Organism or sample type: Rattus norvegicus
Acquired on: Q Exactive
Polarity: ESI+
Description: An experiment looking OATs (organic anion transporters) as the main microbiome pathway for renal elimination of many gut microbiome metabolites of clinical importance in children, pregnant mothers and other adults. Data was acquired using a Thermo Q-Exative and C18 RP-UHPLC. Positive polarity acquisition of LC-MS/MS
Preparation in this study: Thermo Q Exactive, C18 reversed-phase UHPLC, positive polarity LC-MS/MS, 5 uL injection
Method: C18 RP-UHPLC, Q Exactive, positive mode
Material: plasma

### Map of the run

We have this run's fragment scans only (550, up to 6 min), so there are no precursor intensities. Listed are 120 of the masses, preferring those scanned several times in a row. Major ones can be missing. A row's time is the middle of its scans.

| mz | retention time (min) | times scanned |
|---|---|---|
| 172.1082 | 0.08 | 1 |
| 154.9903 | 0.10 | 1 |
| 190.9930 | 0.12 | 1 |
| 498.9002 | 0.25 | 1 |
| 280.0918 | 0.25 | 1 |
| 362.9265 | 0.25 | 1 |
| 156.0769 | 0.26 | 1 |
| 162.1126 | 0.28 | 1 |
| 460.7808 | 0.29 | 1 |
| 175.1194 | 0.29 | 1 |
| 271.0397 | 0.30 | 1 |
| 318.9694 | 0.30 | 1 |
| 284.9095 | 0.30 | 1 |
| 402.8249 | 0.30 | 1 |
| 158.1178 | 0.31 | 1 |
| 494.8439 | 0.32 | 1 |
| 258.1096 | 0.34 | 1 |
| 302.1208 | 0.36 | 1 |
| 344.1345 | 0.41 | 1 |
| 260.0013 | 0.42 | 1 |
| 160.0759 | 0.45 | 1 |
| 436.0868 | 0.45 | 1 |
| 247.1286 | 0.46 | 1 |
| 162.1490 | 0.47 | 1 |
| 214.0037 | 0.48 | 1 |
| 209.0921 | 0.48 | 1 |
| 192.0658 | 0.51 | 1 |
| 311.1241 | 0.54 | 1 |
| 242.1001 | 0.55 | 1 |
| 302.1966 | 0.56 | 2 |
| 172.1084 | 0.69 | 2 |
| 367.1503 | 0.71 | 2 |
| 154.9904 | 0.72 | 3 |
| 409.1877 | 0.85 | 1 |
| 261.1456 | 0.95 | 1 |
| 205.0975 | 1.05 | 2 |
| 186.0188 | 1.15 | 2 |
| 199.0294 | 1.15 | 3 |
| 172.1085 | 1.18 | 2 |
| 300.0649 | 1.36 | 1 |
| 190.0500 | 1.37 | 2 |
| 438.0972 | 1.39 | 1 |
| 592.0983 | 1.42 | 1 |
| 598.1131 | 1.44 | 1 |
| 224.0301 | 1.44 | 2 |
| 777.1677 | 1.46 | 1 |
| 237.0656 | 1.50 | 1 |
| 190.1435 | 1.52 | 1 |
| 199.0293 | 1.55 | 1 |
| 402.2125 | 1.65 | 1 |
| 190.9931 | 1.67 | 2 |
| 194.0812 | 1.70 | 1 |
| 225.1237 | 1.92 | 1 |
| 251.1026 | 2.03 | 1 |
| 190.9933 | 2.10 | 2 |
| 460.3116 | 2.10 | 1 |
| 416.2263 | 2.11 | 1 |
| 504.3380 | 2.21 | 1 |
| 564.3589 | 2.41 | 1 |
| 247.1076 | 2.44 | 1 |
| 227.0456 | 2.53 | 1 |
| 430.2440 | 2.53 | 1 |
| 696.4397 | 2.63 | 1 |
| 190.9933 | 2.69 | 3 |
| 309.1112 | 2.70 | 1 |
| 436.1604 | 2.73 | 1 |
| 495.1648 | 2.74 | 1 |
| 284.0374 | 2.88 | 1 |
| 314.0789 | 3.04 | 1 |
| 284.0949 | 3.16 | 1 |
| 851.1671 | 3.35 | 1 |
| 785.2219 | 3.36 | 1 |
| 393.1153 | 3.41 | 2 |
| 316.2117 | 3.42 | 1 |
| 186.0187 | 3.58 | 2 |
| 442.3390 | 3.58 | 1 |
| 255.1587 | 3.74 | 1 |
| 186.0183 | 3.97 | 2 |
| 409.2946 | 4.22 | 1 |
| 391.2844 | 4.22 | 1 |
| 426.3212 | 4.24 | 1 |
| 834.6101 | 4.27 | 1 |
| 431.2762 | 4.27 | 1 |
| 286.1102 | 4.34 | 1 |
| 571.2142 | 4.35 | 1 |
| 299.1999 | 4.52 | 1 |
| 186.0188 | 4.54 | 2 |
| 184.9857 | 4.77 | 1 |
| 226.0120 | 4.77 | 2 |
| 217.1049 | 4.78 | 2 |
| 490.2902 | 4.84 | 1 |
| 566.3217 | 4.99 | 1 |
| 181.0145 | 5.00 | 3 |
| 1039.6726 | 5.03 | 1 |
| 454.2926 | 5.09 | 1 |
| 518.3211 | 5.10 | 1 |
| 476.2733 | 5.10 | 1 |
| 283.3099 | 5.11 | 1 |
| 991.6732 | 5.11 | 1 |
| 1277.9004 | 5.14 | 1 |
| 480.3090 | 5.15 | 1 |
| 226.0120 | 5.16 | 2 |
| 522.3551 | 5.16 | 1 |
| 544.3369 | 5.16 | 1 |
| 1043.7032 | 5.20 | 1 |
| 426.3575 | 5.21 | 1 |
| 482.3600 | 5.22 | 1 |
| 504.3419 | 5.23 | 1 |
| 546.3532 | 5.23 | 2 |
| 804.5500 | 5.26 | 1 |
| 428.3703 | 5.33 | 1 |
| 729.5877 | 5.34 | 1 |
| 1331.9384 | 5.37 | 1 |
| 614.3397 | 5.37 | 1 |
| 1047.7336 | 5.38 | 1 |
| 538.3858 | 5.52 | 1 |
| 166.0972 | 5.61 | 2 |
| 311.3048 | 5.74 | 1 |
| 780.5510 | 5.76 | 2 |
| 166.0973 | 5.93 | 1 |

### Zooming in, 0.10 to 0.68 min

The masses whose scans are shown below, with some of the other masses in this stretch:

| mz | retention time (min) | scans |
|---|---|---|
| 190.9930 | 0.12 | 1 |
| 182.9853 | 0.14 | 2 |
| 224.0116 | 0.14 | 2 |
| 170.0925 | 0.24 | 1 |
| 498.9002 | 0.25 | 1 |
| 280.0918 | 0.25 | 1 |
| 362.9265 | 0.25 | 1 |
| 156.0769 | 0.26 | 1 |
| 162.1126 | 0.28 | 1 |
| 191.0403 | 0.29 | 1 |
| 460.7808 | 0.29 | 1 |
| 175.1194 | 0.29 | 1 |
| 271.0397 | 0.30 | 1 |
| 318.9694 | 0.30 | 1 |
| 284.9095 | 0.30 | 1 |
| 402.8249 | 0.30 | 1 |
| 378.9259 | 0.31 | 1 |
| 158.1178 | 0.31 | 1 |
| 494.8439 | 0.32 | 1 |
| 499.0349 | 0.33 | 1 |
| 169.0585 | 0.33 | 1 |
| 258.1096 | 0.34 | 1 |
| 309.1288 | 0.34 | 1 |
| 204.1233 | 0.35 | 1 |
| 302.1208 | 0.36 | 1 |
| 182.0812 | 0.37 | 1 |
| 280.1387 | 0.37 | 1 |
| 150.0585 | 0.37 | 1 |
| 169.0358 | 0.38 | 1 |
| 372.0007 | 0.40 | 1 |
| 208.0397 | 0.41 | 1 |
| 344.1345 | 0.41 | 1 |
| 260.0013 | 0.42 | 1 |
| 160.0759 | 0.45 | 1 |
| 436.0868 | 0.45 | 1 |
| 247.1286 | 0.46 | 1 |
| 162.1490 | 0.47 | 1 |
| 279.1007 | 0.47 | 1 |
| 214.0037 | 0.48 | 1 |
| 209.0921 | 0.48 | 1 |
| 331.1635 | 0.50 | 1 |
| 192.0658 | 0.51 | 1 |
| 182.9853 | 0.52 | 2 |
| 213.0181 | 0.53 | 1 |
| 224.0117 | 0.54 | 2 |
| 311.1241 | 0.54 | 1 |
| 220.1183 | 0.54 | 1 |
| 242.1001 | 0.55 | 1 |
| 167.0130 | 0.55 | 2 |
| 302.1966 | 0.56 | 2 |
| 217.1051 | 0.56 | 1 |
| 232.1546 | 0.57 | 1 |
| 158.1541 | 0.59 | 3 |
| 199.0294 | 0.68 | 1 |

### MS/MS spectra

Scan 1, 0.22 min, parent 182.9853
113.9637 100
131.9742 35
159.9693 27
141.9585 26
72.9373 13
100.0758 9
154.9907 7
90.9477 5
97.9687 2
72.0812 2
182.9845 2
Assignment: Likely inorganic or metal-containing ion.

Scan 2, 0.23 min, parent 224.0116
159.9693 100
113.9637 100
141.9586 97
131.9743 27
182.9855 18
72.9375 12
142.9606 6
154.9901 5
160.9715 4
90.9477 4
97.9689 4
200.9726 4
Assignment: Likely inorganic or metal-containing ion.

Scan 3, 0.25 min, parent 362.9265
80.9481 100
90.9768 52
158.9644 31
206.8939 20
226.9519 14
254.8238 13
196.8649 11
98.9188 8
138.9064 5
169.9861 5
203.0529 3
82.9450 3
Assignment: Likely salt cluster ion. A better scan would help confirm this.

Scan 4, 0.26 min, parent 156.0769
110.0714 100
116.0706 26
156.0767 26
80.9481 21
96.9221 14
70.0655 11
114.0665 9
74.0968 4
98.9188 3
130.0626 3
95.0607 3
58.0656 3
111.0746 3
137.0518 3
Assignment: [M+H]+ of C6H9N3O2; best candidate, uncertain: histidine, NC(Cc1c[nH]cn1)C(=O)O. Likely class: Carboxylic acids and derivatives.
Candidates for C6H9N3O2 [M+H]+, with the chance of each:
  histidine, NC(Cc1c[nH]cn1)C(=O)O, p=0.64
  other, p=0.36
Fragment ions:
  70.0655 C4H8N+ (loss of C2H2N2O2)
  110.0714 C5H8N3+ (loss of CH2O2)
  114.0665 C4H8N3O+ (loss of C2H2O)
  116.0706 C5H10NO2+ (loss of CN2)
  156.0767 C6H10N3O2+ (precursor)

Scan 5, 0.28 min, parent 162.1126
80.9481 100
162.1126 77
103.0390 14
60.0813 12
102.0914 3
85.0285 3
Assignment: Composition C7H16NO3+; not identified further.

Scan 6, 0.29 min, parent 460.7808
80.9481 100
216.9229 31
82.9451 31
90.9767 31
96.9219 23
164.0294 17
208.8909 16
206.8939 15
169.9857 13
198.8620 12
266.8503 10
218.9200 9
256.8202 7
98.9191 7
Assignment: Likely inorganic or metal-containing ion.

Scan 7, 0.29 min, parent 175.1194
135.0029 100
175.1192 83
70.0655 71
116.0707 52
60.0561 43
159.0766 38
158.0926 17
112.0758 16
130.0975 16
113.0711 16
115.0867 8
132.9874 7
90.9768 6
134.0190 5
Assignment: [M+H]+ of C6H14N4O2; best candidate, uncertain: Arginine, NC(N)=NCCCC(N)C(=O)O. Likely class: Carboxylic acids and derivatives.
Candidates for C6H14N4O2 [M+H]+, with the chance of each:
  Arginine, NC(N)=NCCCC(N)C(=O)O, p=0.64
  other, p=0.36
Fragment ions:
  70.0655 C4H8N+
  113.0711 C5H9N2O+ (loss of CH6N2O)
  115.0867 C5H11N2O+ (loss of CH4N2O)
  116.0707 C5H10NO2+ (loss of CH5N3)
  130.0975 C5H12N3O+ (loss of CH3NO)
  158.0926 C6H12N3O2+ (loss of NH3)
  175.1192 C6H15N4O2+ (precursor)

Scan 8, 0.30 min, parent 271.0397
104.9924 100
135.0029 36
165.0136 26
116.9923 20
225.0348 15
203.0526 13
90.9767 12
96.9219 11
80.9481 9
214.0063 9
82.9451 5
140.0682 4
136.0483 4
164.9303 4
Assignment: Precursor loses CH2O2 to 225.0348, C6H12O6 to 90.9767. Formula: undetermined. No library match.

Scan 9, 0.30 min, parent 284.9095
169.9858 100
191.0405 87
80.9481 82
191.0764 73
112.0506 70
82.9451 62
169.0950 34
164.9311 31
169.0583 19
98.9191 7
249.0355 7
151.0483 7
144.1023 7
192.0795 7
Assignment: Likely inorganic or metal-containing ion. A better scan would help confirm this.

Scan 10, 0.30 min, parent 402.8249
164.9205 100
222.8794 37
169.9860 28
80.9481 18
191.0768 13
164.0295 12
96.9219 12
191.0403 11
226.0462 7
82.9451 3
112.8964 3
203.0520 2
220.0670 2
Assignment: Likely inorganic or metal-containing ion.

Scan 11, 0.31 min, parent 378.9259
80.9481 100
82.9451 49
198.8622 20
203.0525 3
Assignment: Likely inorganic or metal-containing ion.

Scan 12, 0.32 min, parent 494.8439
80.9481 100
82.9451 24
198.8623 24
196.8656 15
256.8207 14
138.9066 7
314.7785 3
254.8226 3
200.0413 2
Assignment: Likely inorganic or metal-containing ion.

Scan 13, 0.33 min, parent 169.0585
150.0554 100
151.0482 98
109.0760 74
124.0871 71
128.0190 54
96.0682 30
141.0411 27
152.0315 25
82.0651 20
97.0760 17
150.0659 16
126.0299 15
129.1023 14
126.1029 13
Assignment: Likely Glutamine, NC(=O)CCC(N)C(=O)O (C5H10N2O3, [M+Na]+).

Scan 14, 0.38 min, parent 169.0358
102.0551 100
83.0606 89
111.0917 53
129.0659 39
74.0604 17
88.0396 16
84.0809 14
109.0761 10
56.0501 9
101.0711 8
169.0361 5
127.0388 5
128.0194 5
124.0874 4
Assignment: Best ion formula, uncertain: C5H5N4O3+. A better scan would help confirm this. Much of the strong signal is not assigned to this ion.

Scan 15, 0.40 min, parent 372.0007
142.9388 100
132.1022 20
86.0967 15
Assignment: Fragments with one fitting formula: 132.1022 C6H14NO2+, 86.0967 C5H12N+. Formula: undetermined. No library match.

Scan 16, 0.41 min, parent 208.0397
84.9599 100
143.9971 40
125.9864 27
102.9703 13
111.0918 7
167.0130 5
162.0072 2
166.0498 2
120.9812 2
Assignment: Likely calcium adduct ion: CaC7H10N3O2+.

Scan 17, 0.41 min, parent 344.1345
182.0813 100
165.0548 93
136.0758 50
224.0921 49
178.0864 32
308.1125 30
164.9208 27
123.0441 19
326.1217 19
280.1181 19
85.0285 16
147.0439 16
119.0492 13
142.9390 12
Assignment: Tentatively O=C(O)C(Cc1ccc(O)cc1)NC1OC(CO)C(O)C(O)C1O or a related isomer (C15H21NO8, [M+H]+). Likely class: Carboxylic acids and derivatives.
Candidates for C15H21NO8 [M+H]+, with the chance of each:
  O=C(O)C(Cc1ccc(O)cc1)NC1OC(CO)C(O)C(O)C1O, p=0.38
  O=C(O)C(Cc1ccc(O)cc1)NC1(CO)OC(CO)C(O)C1O, p=0.05
  N-Fructosyl tyrosine, O=C(O)C(Cc1ccc(O)cc1)NCC1(O)OC(CO)C(O)C1O, p=0.04
  NC(Cc1ccc(O)cc1)C(=O)OCC1OC(O)C(O)C(O)C1O, p=0.04
  other, p=0.49
Fragment ions:
  85.0285 C4H5O2+
  119.0492 C8H7O+
  123.0441 C7H7O2+
  136.0758 C8H10NO+
  147.0439 C9H7O2+
  165.0548 C9H9O3+
  178.0864 C10H12NO2+
  182.0813 C9H12NO3+
  224.0921 C11H14NO4+
  280.1181 C14H18NO5+ (loss of CH2O2 + H2O)
  308.1125 C15H18NO6+ (loss of 2 H2O)

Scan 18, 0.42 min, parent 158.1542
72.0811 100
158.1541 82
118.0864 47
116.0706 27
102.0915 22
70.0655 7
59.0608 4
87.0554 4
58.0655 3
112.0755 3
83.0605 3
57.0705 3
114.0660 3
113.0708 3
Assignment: Likely formula C9H19NO ([M+H]+, ion C9H20NO+).
Fragment ions:
  70.0655 C4H8N+ (loss of C5H12O)
  72.0811 C4H10N+ (loss of C5H10O)
  102.0915 C5H12NO+ (loss of C4H8)
  158.1541 C9H20NO+ (precursor)

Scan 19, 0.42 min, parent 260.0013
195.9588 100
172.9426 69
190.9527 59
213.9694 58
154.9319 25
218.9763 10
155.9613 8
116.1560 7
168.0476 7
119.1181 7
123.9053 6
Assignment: Likely inorganic or metal-containing ion.

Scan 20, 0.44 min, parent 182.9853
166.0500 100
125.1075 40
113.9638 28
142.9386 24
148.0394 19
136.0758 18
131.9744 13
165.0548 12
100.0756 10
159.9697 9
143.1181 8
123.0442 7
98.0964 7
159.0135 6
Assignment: Formula: undetermined. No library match.

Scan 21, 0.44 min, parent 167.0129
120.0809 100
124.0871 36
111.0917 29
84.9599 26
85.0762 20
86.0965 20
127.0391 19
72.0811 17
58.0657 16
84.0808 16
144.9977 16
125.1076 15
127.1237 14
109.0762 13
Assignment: Likely inorganic or metal-containing ion. A better scan would help confirm this.

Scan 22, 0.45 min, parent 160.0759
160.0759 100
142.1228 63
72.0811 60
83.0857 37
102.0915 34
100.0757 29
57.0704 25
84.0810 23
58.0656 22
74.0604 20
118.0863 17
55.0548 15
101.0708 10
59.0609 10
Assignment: Best ion formula, uncertain: C10H10NO+.

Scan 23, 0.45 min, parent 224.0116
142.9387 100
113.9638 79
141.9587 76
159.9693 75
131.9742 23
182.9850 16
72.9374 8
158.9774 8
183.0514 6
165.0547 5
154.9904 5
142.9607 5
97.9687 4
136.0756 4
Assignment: Likely inorganic or metal-containing ion.

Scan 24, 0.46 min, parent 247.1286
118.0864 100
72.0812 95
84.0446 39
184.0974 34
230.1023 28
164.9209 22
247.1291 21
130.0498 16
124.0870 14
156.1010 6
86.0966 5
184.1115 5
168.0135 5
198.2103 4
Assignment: [M+H]+ of C10H18N2O5; best candidate, uncertain: gamma-glutamylvaline, CC(C)C(NC(=O)CCC(N)C(=O)O)C(=O)O. Likely class: Carboxylic acids and derivatives.
Candidates for C10H18N2O5 [M+H]+, with the chance of each:
  gamma-glutamylvaline, CC(C)C(NC(=O)CCC(N)C(=O)O)C(=O)O, p=0.69
  2-amino-5-[[(1S)-1-carboxybutyl]amino]-5-oxopentanoic acid, CCCC(NC(=O)CCC(N)C(=O)O)C(=O)O, p=0.04
  other, p=0.27
Fragment ions:
  72.0812 C4H10N+
  84.0446 C4H6NO+
  86.0966 C5H12N+
  118.0864 C5H12NO2+
  130.0498 C5H8NO3+
  184.0974 C9H14NO3+ (loss of CH5NO2)
  230.1023 C10H16NO5+ (loss of NH3)
  247.1291 C10H19N2O5+ (precursor)

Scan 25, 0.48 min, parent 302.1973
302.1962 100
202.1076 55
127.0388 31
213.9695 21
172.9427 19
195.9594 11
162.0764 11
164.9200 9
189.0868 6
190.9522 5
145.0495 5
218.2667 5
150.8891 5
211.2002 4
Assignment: Best ion formula, uncertain: C15H28NO5+. A better scan would help confirm this.
Candidates for C15H27NO5 [M+H]+, with the chance of each:
  CC1(C)CC(O)CC(C)(C)N1CCOC(=O)CCC(=O)O, p=0.39
  other, p=0.61
Fragment ions:
  127.0388 C6H7O3+
  145.0495 C6H9O4+
  162.0764 C6H12NO4+
  202.1076 C9H16NO4+
  302.1962 C15H28NO5+ (precursor)

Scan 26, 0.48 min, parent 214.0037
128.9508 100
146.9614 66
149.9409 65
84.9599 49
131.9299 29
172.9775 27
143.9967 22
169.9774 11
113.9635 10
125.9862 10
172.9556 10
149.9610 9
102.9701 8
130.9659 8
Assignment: Likely inorganic or metal-containing ion.

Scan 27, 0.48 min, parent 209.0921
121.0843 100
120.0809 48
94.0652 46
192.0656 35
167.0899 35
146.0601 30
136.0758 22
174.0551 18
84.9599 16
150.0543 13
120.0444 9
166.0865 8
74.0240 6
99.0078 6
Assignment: [M+H]+ of C10H12N2O3: Kynurenine, Nc1ccccc1C(=O)CC(N)C(=O)O. Likely class: Organooxygen compounds.
Candidates for C10H12N2O3 [M+H]+, with the chance of each:
  Kynurenine, Nc1ccccc1C(=O)CC(N)C(=O)O, p=0.95
  other, p=0.05
Fragment ions:
  74.0240 C2H4NO2+
  94.0652 C6H8N+ from *c1ccccc1N
  99.0078 C4H3O3+
  120.0444 C7H6NO+ from *C(=O)c1ccccc1N
  120.0809 C8H10N+ (loss of C2H3NO3)
  136.0758 C8H10NO+ from *CC(=O)c1ccccc1N
  146.0601 C9H8NO+ (loss of CH5NO2)
  150.0543 C8H8NO2+ (loss of C2H5NO)
  166.0865 C9H12NO2+ (loss of HNCO)
  174.0551 C10H8NO2+ (loss of H2O + NH3)
  192.0656 C10H10NO3+ (loss of NH3)

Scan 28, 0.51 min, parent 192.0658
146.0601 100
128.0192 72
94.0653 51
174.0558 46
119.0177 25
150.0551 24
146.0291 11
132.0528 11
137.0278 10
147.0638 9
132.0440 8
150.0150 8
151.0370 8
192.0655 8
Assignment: Elutes with scan 27, and the two masses fit one molecule, C10H12N2O3, as [M+H]+ there and [M+H-NH3]+ here. From this scan alone: [M+H]+ of C10H9NO3; best candidate, uncertain: 4-anilino-4-oxobut-2-enoic acid, O=C(O)C=CC(=O)Nc1ccccc1.
Candidates for C10H9NO3 [M+H]+, with the chance of each:
  4-anilino-4-oxobut-2-enoic acid, O=C(O)C=CC(=O)Nc1ccccc1, p=0.65
  other, p=0.35
Fragment ions:
  94.0653 C6H8N+ (loss of C4H2O3)
  132.0440 C8H6NO+ (loss of C2H4O2)
  146.0601 C9H8NO+ (loss of CH2O2)
  150.0551 C8H8NO2+ (loss of C2H2O)
  174.0558 C10H8NO2+ (loss of H2O)
  192.0655 C10H10NO3+ (precursor)

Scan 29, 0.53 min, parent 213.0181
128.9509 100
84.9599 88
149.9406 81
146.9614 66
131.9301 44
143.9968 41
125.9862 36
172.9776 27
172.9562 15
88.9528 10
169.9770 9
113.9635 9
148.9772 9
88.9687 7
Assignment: Likely inorganic or metal-containing ion.

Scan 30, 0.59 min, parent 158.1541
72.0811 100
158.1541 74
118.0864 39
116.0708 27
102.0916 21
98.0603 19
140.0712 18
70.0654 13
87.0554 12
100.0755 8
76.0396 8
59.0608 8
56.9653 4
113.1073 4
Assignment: Likely formula C9H19NO ([M+H]+, ion C9H20NO+).
Fragment ions:
  70.0654 C4H8N+ (loss of C5H12O)
  72.0811 C4H10N+ (loss of C5H10O)
  100.0755 C5H10NO+ (loss of C4H10)
  102.0916 C5H12NO+ (loss of C4H8)
  158.1541 C9H20NO+ (precursor)

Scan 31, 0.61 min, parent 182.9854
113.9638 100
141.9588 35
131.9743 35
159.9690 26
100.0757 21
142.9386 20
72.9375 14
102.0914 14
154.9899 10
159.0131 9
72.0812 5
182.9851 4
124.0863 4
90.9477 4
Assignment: Likely inorganic or metal-containing ion.

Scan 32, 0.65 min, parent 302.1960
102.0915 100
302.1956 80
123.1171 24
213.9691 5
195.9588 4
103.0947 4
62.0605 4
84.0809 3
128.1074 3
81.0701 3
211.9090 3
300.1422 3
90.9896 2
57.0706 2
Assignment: [M+H]+ of C15H27NO5; best candidate, uncertain: CC1(C)CC(OC(=O)CCC(=O)O)CC(C)(C)N1CCO.
Candidates for C15H27NO5 [M+H]+, with the chance of each:
  CC1(C)CC(OC(=O)CCC(=O)O)CC(C)(C)N1CCO, p=0.64
  CC1(C)CC(O)CC(C)(C)N1CCOC(=O)CCC(=O)O, p=0.05
  CCON1C(C)(C)CC(OC(=O)CCC(=O)O)CC1(C)C, p=0.04
  CC(O)N1C(C)(C)CC(OC(=O)CCC(=O)O)CC1(C)C, p=0.03
  other, p=0.24
Fragment ions:
  102.0915 C5H12NO+
  123.1171 C9H15+
  302.1956 C15H28NO5+ (precursor)

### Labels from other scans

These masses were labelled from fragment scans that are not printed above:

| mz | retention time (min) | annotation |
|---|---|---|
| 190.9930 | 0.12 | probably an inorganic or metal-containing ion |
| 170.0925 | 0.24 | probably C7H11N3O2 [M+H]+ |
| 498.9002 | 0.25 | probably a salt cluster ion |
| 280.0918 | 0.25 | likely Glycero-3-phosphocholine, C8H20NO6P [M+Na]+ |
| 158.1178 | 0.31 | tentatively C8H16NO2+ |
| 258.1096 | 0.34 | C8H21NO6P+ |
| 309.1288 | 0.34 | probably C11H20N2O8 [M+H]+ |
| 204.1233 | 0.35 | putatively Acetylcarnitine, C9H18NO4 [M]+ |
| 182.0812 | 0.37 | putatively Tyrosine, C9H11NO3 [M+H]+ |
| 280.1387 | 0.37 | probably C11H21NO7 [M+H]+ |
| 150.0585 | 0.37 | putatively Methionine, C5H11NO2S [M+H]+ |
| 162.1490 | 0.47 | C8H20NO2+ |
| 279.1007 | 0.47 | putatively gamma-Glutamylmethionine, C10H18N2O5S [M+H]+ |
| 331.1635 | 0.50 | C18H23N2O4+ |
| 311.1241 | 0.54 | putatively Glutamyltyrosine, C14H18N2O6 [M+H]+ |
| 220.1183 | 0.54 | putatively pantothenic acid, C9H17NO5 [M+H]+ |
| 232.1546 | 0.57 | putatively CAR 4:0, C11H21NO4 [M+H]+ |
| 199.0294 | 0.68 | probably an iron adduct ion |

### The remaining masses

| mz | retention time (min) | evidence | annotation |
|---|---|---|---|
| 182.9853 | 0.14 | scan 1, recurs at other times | probably an inorganic or metal-containing ion (perhaps background, or a peak's tail) |
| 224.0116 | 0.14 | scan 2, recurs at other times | probably an inorganic or metal-containing ion (perhaps background, or a peak's tail) |
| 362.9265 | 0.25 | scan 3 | probably a salt cluster ion |
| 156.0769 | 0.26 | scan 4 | tentatively histidine, C6H9N3O2 [M+H]+ |
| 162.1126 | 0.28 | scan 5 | probably C7H16NO3+ |
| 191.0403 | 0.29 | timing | probably [M+2Na-H]+ of the molecule that gives 169.0585 (likely Glutamine) |
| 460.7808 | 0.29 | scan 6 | probably an inorganic or metal-containing ion |
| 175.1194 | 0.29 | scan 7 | tentatively Arginine, C6H14N4O2 [M+H]+ |
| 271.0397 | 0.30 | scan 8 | unlabelled |
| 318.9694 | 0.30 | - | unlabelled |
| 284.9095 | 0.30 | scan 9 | probably an inorganic or metal-containing ion |
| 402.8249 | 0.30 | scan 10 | probably an inorganic or metal-containing ion |
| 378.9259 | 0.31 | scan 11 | probably an inorganic or metal-containing ion |
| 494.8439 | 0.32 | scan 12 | probably an inorganic or metal-containing ion |
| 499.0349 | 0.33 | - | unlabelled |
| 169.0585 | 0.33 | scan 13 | likely Glutamine, C5H10N2O3 [M+Na]+ |
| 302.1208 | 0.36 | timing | probably [M+Na]+ of the molecule that gives 280.1387 (C11H21NO7) |
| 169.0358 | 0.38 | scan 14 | tentatively C5H5N4O3+ (the spectrum may be mixed) |
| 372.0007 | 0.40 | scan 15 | unlabelled |
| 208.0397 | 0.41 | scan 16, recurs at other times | probably a calcium adduct ion (perhaps background, or a peak's tail) |
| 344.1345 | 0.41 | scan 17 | tentatively O=C(O)C(Cc1ccc(O)cc1)NC1OC(CO)C(O)C(O)C1O or an isomer, C15H21NO8 [M+H]+ |
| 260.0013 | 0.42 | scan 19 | probably an inorganic or metal-containing ion |
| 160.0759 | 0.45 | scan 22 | tentatively C10H10NO+ |
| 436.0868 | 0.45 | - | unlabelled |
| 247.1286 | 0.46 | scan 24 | tentatively gamma-glutamylvaline, C10H18N2O5 [M+H]+ |
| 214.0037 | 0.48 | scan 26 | probably an inorganic or metal-containing ion |
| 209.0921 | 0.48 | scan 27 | Kynurenine, C10H12N2O3 [M+H]+ |
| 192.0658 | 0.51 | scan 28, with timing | tentatively 4-anilino-4-oxobut-2-enoic acid, C10H9NO3 [M+H]+, though it may just be [M+H-NH3]+ of the molecule that gives 209.0921 (Kynurenine) |
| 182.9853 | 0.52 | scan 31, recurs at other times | probably an inorganic or metal-containing ion (perhaps background, or a peak's tail) |
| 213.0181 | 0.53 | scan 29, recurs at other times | probably an inorganic or metal-containing ion (perhaps background, or a peak's tail) |
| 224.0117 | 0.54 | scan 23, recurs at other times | probably an inorganic or metal-containing ion (perhaps background, or a peak's tail) |
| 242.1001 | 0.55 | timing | probably [M+Na]+ of the molecule that gives 220.1183 (putatively pantothenic acid) |
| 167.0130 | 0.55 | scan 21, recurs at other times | probably an inorganic or metal-containing ion (perhaps background, or a peak's tail) |
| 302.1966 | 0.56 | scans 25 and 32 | tentatively CC1(C)CC(OC(=O)CCC(=O)O)CC(C)(C)N1CCO, C15H27NO5 [M+H]+, usually a lab contaminant |
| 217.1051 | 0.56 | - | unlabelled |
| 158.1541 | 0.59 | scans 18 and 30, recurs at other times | probably C9H19NO [M+H]+ (perhaps background, or a peak's tail) |

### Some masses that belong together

- At 0.33 min, 2 masses probably come from one molecule, likely Glutamine (C5H10N2O3): 169.0585 [M+Na]+ and 191.0403 [M+2Na-H]+.
- At 0.37 min, 2 masses probably come from one molecule, C11H21NO7: 280.1387 [M+H]+ and 302.1208 [M+Na]+.
- At 0.54 min, 2 masses probably come from one molecule, putatively pantothenic acid (C9H17NO5): 220.1183 [M+H]+ and 242.1001 [M+Na]+.